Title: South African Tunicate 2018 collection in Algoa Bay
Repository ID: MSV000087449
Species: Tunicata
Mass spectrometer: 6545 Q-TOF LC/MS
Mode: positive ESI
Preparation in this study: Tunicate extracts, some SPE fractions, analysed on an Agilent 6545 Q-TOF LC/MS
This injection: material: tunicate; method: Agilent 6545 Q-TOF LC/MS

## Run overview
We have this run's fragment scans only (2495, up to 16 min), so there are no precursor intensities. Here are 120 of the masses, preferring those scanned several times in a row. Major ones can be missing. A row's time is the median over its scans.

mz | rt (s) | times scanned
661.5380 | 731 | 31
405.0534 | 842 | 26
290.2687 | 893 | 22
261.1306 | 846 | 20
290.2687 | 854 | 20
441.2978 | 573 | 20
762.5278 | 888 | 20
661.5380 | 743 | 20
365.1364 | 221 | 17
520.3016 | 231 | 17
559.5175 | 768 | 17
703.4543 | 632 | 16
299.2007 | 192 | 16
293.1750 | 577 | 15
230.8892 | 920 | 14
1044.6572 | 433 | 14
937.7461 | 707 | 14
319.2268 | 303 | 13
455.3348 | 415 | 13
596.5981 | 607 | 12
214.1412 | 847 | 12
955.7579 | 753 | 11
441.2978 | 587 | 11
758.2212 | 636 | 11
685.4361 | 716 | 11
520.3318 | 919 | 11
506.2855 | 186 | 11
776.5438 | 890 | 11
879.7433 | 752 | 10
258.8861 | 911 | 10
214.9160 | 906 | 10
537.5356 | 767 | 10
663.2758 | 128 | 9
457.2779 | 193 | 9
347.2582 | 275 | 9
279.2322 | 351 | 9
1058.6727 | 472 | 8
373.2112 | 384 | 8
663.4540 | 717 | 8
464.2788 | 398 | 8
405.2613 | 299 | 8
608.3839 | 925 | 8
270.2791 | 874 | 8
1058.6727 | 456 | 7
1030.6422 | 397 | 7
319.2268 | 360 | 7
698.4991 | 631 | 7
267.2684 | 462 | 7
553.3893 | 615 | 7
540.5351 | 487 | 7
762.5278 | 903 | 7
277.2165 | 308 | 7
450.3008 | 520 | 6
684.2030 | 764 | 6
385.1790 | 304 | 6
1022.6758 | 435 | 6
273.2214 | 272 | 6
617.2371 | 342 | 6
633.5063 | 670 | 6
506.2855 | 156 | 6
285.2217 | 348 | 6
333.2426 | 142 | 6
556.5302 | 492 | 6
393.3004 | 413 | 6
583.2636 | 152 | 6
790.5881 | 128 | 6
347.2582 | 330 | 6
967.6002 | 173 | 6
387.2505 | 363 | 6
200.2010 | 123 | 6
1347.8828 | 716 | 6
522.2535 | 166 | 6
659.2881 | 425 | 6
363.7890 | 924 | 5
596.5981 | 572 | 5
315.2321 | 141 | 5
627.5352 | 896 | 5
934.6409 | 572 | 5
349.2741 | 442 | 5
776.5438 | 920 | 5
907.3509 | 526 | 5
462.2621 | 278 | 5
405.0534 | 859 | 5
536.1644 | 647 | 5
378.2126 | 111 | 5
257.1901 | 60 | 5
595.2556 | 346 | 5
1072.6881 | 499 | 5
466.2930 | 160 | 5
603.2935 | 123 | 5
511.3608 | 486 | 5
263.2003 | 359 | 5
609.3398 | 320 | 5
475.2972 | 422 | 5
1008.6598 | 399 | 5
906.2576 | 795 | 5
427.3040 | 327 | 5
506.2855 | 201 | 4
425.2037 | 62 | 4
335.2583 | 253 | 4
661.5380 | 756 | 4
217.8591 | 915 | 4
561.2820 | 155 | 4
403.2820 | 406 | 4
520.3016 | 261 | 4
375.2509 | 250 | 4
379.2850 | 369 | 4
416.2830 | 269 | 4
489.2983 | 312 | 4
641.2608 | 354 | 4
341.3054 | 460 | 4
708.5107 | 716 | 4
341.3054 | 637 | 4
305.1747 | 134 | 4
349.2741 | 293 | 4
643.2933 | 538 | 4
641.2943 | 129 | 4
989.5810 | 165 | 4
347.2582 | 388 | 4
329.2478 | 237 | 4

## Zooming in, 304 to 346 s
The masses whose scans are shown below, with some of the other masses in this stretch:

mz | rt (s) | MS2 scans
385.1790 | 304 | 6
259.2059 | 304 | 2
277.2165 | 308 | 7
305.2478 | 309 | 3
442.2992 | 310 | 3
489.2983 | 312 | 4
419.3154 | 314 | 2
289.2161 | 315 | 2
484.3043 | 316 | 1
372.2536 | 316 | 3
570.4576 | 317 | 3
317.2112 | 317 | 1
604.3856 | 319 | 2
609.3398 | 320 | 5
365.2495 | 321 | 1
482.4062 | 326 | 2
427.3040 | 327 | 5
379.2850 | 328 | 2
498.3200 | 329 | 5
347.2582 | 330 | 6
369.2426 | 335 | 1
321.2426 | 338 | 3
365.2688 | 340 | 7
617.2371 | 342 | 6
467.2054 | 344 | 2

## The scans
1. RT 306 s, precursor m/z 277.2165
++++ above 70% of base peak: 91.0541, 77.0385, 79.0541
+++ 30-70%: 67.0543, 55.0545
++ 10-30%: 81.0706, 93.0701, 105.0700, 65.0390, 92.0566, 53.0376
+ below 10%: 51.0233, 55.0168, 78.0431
C18H29O2+; most likely C18H28O2 as [M+H]+. No structure assigned. Likely class: Fatty Acyls.
Peaks:
m/z 105.0700 C8H9+
m/z 93.0701 C7H9+
m/z 91.0541 C7H7+
m/z 81.0706 C6H9+
m/z 79.0541 C6H7+
m/z 77.0385 C6H5+
m/z 67.0543 C5H7+
m/z 65.0390 C5H5+
m/z 55.0545 C4H7+
m/z 53.0376 C4H5+
m/z 51.0233 C4H3+

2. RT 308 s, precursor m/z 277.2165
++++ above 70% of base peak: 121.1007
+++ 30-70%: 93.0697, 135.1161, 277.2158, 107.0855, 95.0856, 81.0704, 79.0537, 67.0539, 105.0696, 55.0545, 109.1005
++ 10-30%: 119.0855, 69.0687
The ion is C18H29O2+. Likely class: Fatty Acyls.
Peaks:
m/z 277.2158 precursor
m/z 135.1161 C10H15+
m/z 121.1007 C9H13+
m/z 119.0855 C9H11+
m/z 109.1005 C8H13+
m/z 107.0855 C8H11+
m/z 105.0696 C8H9+
m/z 95.0856 C7H11+
m/z 93.0697 C7H9+
m/z 81.0704 C6H9+
m/z 79.0537 C6H7+
m/z 67.0539 C5H7+
m/z 55.0545 C4H7+

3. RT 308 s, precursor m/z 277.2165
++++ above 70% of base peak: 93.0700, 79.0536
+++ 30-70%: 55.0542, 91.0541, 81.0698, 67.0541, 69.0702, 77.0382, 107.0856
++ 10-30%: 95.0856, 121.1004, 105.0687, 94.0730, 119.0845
The ion is C18H29O2+.
Peaks:
m/z 121.1004 C9H13+
m/z 119.0845 C9H11+
m/z 107.0856 C8H11+
m/z 95.0856 C7H11+
m/z 93.0700 C7H9+
m/z 91.0541 C7H7+
m/z 81.0698 C6H9+
m/z 79.0536 C6H7+
m/z 77.0382 C6H5+
m/z 69.0702 C5H9+
m/z 67.0541 C5H7+
m/z 55.0542 C4H7+

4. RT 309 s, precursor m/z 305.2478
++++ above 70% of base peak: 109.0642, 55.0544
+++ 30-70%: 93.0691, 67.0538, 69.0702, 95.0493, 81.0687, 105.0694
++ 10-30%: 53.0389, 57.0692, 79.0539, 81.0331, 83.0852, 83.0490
The ion is C20H33O2+.
Peaks:
m/z 109.0642 C7H9O+
m/z 105.0694 C8H9+
m/z 95.0493 C6H7O+
m/z 93.0691 C7H9+
m/z 83.0852 C6H11+
m/z 83.0490 C5H7O+
m/z 81.0331 C5H5O+
m/z 79.0539 C6H7+
m/z 69.0702 C5H9+
m/z 67.0538 C5H7+
m/z 57.0692 C4H9+
m/z 55.0544 C4H7+
m/z 53.0389 C4H5+

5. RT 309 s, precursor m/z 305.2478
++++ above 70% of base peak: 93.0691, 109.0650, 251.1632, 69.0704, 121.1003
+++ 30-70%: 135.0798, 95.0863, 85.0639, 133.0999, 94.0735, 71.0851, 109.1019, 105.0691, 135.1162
The ion is C20H33O2+.
Peaks:
m/z 135.1162 C10H15+
m/z 135.0798 C9H11O+
m/z 121.1003 C9H13+
m/z 109.1019 C8H13+
m/z 109.0650 C7H9O+
m/z 105.0691 C8H9+
m/z 95.0863 C7H11+
m/z 93.0691 C7H9+
m/z 85.0639 C5H9O+
m/z 71.0851 C5H11+
m/z 69.0704 C5H9+

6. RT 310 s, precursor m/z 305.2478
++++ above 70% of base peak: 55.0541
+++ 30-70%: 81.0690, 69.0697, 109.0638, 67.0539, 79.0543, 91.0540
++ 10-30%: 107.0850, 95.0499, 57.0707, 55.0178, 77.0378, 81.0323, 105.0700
The ion is C20H33O2+.
Peaks:
m/z 109.0638 C7H9O+
m/z 107.0850 C8H11+
m/z 105.0700 C8H9+
m/z 95.0499 C6H7O+
m/z 91.0540 C7H7+
m/z 81.0690 C6H9+
m/z 79.0543 C6H7+
m/z 77.0378 C6H5+
m/z 69.0697 C5H9+
m/z 67.0539 C5H7+
m/z 57.0707 C4H9+
m/z 55.0541 C4H7+
m/z 55.0178 C3H3O+

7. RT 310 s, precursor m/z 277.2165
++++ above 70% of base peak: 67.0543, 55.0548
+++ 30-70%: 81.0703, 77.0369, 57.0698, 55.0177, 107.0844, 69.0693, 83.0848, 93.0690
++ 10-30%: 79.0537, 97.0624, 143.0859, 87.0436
The ion is C18H29O2+.
Peaks:
m/z 143.0859 C11H11+
m/z 93.0690 C7H9+
m/z 87.0436 C4H7O2+
m/z 83.0848 C6H11+
m/z 81.0703 C6H9+
m/z 79.0537 C6H7+
m/z 69.0693 C5H9+
m/z 67.0543 C5H7+
m/z 57.0698 C4H9+
m/z 55.0548 C4H7+
m/z 55.0177 C3H3O+

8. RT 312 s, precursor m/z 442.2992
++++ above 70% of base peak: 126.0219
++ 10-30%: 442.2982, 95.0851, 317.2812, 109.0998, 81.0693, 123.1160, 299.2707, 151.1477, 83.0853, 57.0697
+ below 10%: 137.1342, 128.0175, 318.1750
A weak lead: FA 22:3 amide of taurine, C24H43NO4S, [M+H]+.
Peaks:
m/z 442.2982 precursor
m/z 151.1477 C11H19+
m/z 126.0219 C2H8NO3S+
m/z 123.1160 C9H15+
m/z 95.0851 C7H11+
m/z 83.0853 C6H11+
m/z 81.0693 C6H9+
m/z 57.0697 C4H9+

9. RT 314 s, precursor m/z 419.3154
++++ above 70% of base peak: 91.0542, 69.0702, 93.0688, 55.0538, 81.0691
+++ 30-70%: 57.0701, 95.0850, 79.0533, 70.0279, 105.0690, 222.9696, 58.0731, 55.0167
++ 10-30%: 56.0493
Tentative composition C26H43O4+.
Peaks:
m/z 105.0690 C8H9+
m/z 95.0850 C7H11+
m/z 93.0688 C7H9+
m/z 91.0542 C7H7+
m/z 81.0691 C6H9+
m/z 79.0533 C6H7+
m/z 69.0702 C5H9+
m/z 57.0701 C4H9+
m/z 55.0538 C4H7+

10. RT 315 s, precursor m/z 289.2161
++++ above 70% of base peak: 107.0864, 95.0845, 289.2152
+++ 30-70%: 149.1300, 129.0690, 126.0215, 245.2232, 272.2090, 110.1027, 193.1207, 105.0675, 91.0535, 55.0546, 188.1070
The ion is C19H29O2+.

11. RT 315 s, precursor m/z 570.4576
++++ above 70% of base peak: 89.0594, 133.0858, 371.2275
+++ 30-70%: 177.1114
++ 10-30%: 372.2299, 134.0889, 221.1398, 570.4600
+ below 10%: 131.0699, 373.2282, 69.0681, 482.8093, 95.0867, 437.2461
C29H64NO9+; most likely C29H60O9 as [M+NH4]+. No structure assigned.
Peaks:
m/z 570.4600 precursor
m/z 371.2275 C16H35O9+
m/z 221.1398 C13H19NO2+•
m/z 177.1114 C8H17O4+
m/z 133.0858 C6H13O3+
m/z 131.0699 C6H11O3+
m/z 89.0594 C4H9O2+
Structure candidates for C29H60O9 [M+NH4]+, most likely first:
CCCCCCCCCCCC(C)OCCOCCOCCOCCOCCOCCOCCOCCO, p=0.26
CCCCCCCCCCCCCOCCOCCOCCOCCOCCOCCOCCOCCO, p=0.14
CCCCCCCCCCC(CC)OCCOCCOCCOCCOCCOCCOCCOCCO (in silico), p=0.04
CCCCCCC(CCCCCC)OCCOCCOCCOCCOCCOCCOCCOCCO (in silico), p=0.03
something else, p=0.53

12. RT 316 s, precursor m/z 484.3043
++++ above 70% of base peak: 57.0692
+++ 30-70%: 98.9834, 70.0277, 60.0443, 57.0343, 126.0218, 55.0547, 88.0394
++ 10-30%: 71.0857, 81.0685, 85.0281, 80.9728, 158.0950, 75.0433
Low-mass fragments fit 88.0394 C3H6NO2+, 85.0281 C4H5O2+, 75.0433 C3H7O2+, 71.0857 C5H11+, 60.0443 C2H6NO+, 57.0692 C4H9+, 57.0343 C3H5O+, 55.0547 C4H7+.

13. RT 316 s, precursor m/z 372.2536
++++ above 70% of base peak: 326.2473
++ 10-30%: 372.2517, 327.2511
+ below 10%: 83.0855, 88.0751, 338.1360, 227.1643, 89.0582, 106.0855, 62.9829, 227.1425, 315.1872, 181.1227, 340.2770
The ion is C23H34NO3+.
Peaks:
m/z 372.2517 precursor
m/z 326.2473 C22H32NO+
m/z 227.1643 C13H23O3+
m/z 88.0751 C4H10NO+
m/z 83.0855 C6H11+

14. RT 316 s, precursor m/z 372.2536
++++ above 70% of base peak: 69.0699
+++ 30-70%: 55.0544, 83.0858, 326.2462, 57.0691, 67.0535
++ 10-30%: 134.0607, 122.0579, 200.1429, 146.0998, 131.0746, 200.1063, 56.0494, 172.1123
Tentative composition C23H34NO3+.
Peaks:
m/z 326.2462 C22H32NO+
m/z 200.1429 C14H18N+
m/z 200.1063 C13H14NO+
m/z 172.1123 C12H14N+
m/z 134.0607 C8H8NO+
m/z 83.0858 C6H11+
m/z 69.0699 C5H9+
m/z 67.0535 C5H7+
m/z 57.0691 C4H9+
m/z 56.0494 C3H6N+
m/z 55.0544 C4H7+

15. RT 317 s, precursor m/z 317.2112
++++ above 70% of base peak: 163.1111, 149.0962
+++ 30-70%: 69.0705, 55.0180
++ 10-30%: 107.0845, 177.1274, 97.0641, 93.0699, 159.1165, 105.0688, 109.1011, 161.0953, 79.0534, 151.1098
The ion is C20H29O3+.
Peaks:
m/z 177.1274 C12H17O+
m/z 163.1111 C11H15O+
m/z 161.0953 C11H13O+
m/z 159.1165 C12H15+
m/z 149.0962 C10H13O+
m/z 109.1011 C8H13+
m/z 107.0845 C8H11+
m/z 97.0641 C6H9O+
m/z 93.0699 C7H9+
m/z 79.0534 C6H7+
m/z 69.0705 C5H9+
m/z 55.0180 C3H3O+

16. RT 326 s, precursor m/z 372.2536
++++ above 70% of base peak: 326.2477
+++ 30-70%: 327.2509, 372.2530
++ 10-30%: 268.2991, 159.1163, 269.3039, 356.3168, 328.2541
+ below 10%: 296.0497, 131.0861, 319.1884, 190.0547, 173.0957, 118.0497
Tentative composition C23H34NO3+.
Peaks:
m/z 372.2530 precursor
m/z 326.2477 C22H32NO+
m/z 173.0957 C12H13O+
m/z 159.1163 C12H15+
m/z 131.0861 C10H11+
m/z 118.0497 C4H8NO3+

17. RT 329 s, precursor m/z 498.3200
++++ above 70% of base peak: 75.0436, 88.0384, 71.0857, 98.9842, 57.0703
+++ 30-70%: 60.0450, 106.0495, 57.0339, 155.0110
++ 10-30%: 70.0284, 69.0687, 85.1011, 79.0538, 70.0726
A weak lead: LPS O-17:0, C23H48NO8P, [M+H]+. This scan alone may not settle the call.
Peaks:
m/z 155.0110 C3H8O5P+
m/z 106.0495 C3H8NO3+
m/z 98.9842 H4O4P+
m/z 88.0384 C3H6NO2+
m/z 85.1011 C6H13+
m/z 79.0538 C6H7+
m/z 75.0436 C3H7O2+
m/z 71.0857 C5H11+
m/z 70.0284 C3H4NO+
m/z 60.0450 C2H6NO+
m/z 57.0703 C4H9+
m/z 57.0339 C3H5O+

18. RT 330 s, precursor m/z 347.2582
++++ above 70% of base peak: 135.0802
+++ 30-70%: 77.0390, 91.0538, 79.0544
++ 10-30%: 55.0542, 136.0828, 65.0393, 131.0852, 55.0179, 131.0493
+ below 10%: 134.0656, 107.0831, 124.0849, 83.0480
The ion is C22H35O3+.
Peaks:
m/z 135.0802 C9H11O+
m/z 131.0852 C10H11+
m/z 131.0493 C9H7O+
m/z 91.0538 C7H7+
m/z 79.0544 C6H7+
m/z 77.0390 C6H5+
m/z 65.0393 C5H5+
m/z 55.0542 C4H7+
m/z 55.0179 C3H3O+

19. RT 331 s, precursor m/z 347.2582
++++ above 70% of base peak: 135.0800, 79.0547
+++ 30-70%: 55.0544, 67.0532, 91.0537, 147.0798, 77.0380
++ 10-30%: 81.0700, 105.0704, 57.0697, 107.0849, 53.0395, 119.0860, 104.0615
The ion is C22H35O3+.
Peaks:
m/z 147.0798 C10H11O+
m/z 135.0800 C9H11O+
m/z 119.0860 C9H11+
m/z 107.0849 C8H11+
m/z 105.0704 C8H9+
m/z 104.0615 C8H8+•
m/z 91.0537 C7H7+
m/z 81.0700 C6H9+
m/z 79.0547 C6H7+
m/z 77.0380 C6H5+
m/z 67.0532 C5H7+
m/z 57.0697 C4H9+
m/z 55.0544 C4H7+
m/z 53.0395 C4H5+

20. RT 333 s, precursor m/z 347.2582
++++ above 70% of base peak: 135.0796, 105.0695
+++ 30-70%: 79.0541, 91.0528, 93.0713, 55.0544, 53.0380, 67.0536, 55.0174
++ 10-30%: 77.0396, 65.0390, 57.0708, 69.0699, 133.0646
C22H35O3+; most likely C22H34O3 as [M+H]+. No structure assigned.
Peaks:
m/z 135.0796 C9H11O+
m/z 133.0646 C9H9O+
m/z 105.0695 C8H9+
m/z 79.0541 C6H7+
m/z 69.0699 C5H9+
m/z 67.0536 C5H7+
m/z 65.0390 C5H5+
m/z 57.0708 C4H9+
m/z 55.0544 C4H7+
m/z 55.0174 C3H3O+
m/z 53.0380 C4H5+

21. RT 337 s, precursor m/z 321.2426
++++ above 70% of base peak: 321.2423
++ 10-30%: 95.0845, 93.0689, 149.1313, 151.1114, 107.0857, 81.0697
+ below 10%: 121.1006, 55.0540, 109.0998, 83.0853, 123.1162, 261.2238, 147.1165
The ion is C20H33O3+.
Peaks:
m/z 321.2423 precursor
m/z 151.1114 C10H15O+
m/z 147.1165 C11H15+
m/z 123.1162 C9H15+
m/z 121.1006 C9H13+
m/z 107.0857 C8H11+
m/z 95.0845 C7H11+
m/z 93.0689 C7H9+
m/z 83.0853 C6H11+
m/z 81.0697 C6H9+
m/z 55.0540 C4H7+

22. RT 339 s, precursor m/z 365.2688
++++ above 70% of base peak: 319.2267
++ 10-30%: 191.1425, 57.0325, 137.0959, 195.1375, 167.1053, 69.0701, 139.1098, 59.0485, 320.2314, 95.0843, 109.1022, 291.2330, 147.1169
The ion is C22H37O4+.
Peaks:
m/z 319.2267 C20H31O3+
m/z 291.2330 C19H31O2+
m/z 195.1375 C12H19O2+
m/z 191.1425 C13H19O+
m/z 147.1169 C11H15+
m/z 137.0959 C9H13O+
m/z 69.0701 C5H9+
m/z 59.0485 C3H7O+
m/z 57.0325 C3H5O+

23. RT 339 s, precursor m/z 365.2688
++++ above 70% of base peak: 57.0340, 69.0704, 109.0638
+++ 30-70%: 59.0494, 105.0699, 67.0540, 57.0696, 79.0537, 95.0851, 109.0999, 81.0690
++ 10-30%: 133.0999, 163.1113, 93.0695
C22H37O4+; most likely C22H36O4 as [M+H]+. No structure assigned.
Peaks:
m/z 163.1113 C11H15O+
m/z 109.0638 C7H9O+
m/z 105.0699 C8H9+
m/z 95.0851 C7H11+
m/z 93.0695 C7H9+
m/z 81.0690 C6H9+
m/z 79.0537 C6H7+
m/z 69.0704 C5H9+
m/z 67.0540 C5H7+
m/z 59.0494 C3H7O+
m/z 57.0696 C4H9+
m/z 57.0340 C3H5O+

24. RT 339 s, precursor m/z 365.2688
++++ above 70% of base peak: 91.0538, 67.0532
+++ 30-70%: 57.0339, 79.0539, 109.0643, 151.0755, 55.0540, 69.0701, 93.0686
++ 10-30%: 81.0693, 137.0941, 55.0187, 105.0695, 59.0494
The ion is C22H37O4+.
Peaks:
m/z 151.0755 C9H11O2+
m/z 109.0643 C7H9O+
m/z 105.0695 C8H9+
m/z 91.0538 C7H7+
m/z 81.0693 C6H9+
m/z 79.0539 C6H7+
m/z 69.0701 C5H9+
m/z 59.0494 C3H7O+
m/z 57.0339 C3H5O+
m/z 55.0540 C4H7+
m/z 55.0187 C3H3O+

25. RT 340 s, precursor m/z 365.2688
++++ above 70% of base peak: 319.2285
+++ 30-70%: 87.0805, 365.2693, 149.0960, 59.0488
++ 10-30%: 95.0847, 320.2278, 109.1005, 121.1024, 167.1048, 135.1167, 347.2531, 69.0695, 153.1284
The ion is C22H37O4+.

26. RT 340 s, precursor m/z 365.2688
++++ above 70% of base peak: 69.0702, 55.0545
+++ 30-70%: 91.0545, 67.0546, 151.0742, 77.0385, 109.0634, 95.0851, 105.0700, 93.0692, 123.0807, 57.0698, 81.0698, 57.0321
C22H37O4+; most likely C22H36O4 as [M+H]+. No structure assigned.
Peaks:
m/z 123.0807 C8H11O+
m/z 105.0700 C8H9+
m/z 95.0851 C7H11+
m/z 93.0692 C7H9+
m/z 91.0545 C7H7+
m/z 81.0698 C6H9+
m/z 77.0385 C6H5+
m/z 69.0702 C5H9+
m/z 67.0546 C5H7+
m/z 57.0698 C4H9+
m/z 55.0545 C4H7+
Structure candidates, most likely first:
misoprostol, CCCCC(C)(O)CC=CC1C(O)CC(=O)C1CCCCCCC(=O)OC as [M+H-H2O]+, p=0.12
16,16-dimethyl Prostaglandin A1, CCCCC(C)(C)C(O)C=CC1C=CC(=O)C1CCCCCCC(=O)O as [M+H]+, p=0.03
something else, p=0.85

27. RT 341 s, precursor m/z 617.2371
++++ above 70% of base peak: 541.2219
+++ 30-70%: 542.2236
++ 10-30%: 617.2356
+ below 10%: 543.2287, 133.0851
Tentative formulas, best first: C27H41N2O12S+ 0.11.

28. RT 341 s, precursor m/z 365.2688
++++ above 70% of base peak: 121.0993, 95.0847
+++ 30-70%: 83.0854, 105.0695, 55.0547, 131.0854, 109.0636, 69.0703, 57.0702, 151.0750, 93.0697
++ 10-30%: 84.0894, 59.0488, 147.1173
The ion is C22H37O4+.
Peaks:
m/z 151.0750 C9H11O2+
m/z 147.1173 C11H15+
m/z 131.0854 C10H11+
m/z 105.0695 C8H9+
m/z 95.0847 C7H11+
m/z 93.0697 C7H9+
m/z 83.0854 C6H11+
m/z 69.0703 C5H9+
m/z 59.0488 C3H7O+
m/z 57.0702 C4H9+
m/z 55.0547 C4H7+
Structure candidates, most likely first:
misoprostol, CCCCC(C)(O)CC=CC1C(O)CC(=O)C1CCCCCCC(=O)OC as [M+H-H2O]+, p=0.19
CC(=O)OCC1(C2CO2)CCC2C(C)(CCC3C(C)(C)CCCC32C)O1 as [M+H]+, p=0.05
something else, p=0.76

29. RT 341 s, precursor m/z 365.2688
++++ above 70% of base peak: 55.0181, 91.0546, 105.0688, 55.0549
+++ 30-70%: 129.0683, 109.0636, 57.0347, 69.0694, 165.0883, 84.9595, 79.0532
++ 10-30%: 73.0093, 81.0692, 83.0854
The ion is C22H37O4+.

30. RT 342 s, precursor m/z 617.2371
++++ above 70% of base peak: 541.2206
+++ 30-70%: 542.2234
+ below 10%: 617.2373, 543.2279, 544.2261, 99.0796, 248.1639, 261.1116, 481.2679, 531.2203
Tentative composition C34H34N4NaO6+. This ion alone may not settle the call.

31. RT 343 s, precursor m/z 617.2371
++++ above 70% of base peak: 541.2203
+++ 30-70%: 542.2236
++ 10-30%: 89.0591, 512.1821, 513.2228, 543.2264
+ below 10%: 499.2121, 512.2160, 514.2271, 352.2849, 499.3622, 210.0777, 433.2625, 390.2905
Tentative composition C34H34N4NaO6+. This ion alone may not settle the call.

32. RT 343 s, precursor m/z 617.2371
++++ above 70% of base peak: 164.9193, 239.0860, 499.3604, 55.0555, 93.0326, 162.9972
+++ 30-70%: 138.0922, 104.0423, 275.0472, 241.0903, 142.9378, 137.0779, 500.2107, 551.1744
Tentative composition C34H34N4NaO6+. This ion alone may not settle the call.
Peaks:
m/z 500.2107 C33H28N2O3+•
m/z 241.0903 C7H14N4NaO4+
m/z 239.0860 C19H11+
m/z 138.0922 C8H12NO+
m/z 93.0326 C6H5O+

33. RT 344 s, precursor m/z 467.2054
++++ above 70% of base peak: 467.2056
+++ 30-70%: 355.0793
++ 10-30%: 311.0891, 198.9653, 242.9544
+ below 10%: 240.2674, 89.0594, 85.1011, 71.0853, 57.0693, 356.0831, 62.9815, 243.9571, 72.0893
Low-mass fragments fit 89.0594 C4H9O2+, 85.1011 C6H13+, 71.0853 C5H11+, 57.0693 C4H9+.

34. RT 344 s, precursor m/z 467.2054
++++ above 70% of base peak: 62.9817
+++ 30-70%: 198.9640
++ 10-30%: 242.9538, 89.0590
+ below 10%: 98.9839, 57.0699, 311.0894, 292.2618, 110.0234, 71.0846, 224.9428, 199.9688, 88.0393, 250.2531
Low-mass fragments fit 110.0234 C5H4NO2+, 89.0590 C4H9O2+, 88.0393 C3H6NO2+, 71.0846 C5H11+, 57.0699 C4H9+.

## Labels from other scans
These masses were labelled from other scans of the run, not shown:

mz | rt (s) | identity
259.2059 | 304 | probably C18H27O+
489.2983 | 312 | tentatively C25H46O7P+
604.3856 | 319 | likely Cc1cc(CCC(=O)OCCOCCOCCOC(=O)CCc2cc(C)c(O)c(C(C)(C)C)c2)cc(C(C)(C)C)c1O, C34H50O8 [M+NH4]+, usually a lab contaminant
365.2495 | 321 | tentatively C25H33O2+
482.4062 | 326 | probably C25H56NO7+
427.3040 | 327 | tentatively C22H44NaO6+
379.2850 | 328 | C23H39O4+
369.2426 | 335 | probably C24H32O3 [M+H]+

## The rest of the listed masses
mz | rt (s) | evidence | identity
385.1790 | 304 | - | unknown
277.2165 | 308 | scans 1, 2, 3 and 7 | probably C18H28O2 [M+H]+
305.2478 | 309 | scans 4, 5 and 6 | C20H33O2+
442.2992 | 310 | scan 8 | tentatively FA 22:3 amide of taurine, C24H43NO4S [M+H]+
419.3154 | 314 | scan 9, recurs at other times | tentatively C26H43O4+ (perhaps background, or a peak's tail)
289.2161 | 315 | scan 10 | probably C19H29O2+
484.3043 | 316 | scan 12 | unknown
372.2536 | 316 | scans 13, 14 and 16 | C23H34NO3+
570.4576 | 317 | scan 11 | probably C29H60O9 [M+NH4]+
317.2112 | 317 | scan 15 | C20H29O3+
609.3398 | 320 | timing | probably [M+Na]+ of the molecule that gives 604.3856 (C34H50O8), usually a lab contaminant
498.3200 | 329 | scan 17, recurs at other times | tentatively LPS O-17:0, C23H48NO8P [M+H]+ (perhaps background, or a peak's tail)
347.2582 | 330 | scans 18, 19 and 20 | probably C22H34O3 [M+H]+
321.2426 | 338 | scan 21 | C20H33O3+
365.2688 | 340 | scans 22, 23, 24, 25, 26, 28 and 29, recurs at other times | probably C22H36O4 [M+H]+ (perhaps background, or a peak's tail)
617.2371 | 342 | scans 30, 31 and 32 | tentatively C34H34N4NaO6+
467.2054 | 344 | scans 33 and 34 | unknown

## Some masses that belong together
- At 319 s, 2 masses probably come from one molecule, likely Cc1cc(CCC(=O)OCCOCCOCCOC(=O)CCc2cc(C)c(O)c(C(C)(C)C)c2)cc(C(C)(C)C)c1O (C34H50O8), usually a lab contaminant: 604.3856 [M+NH4]+ and 609.3398 [M+Na]+.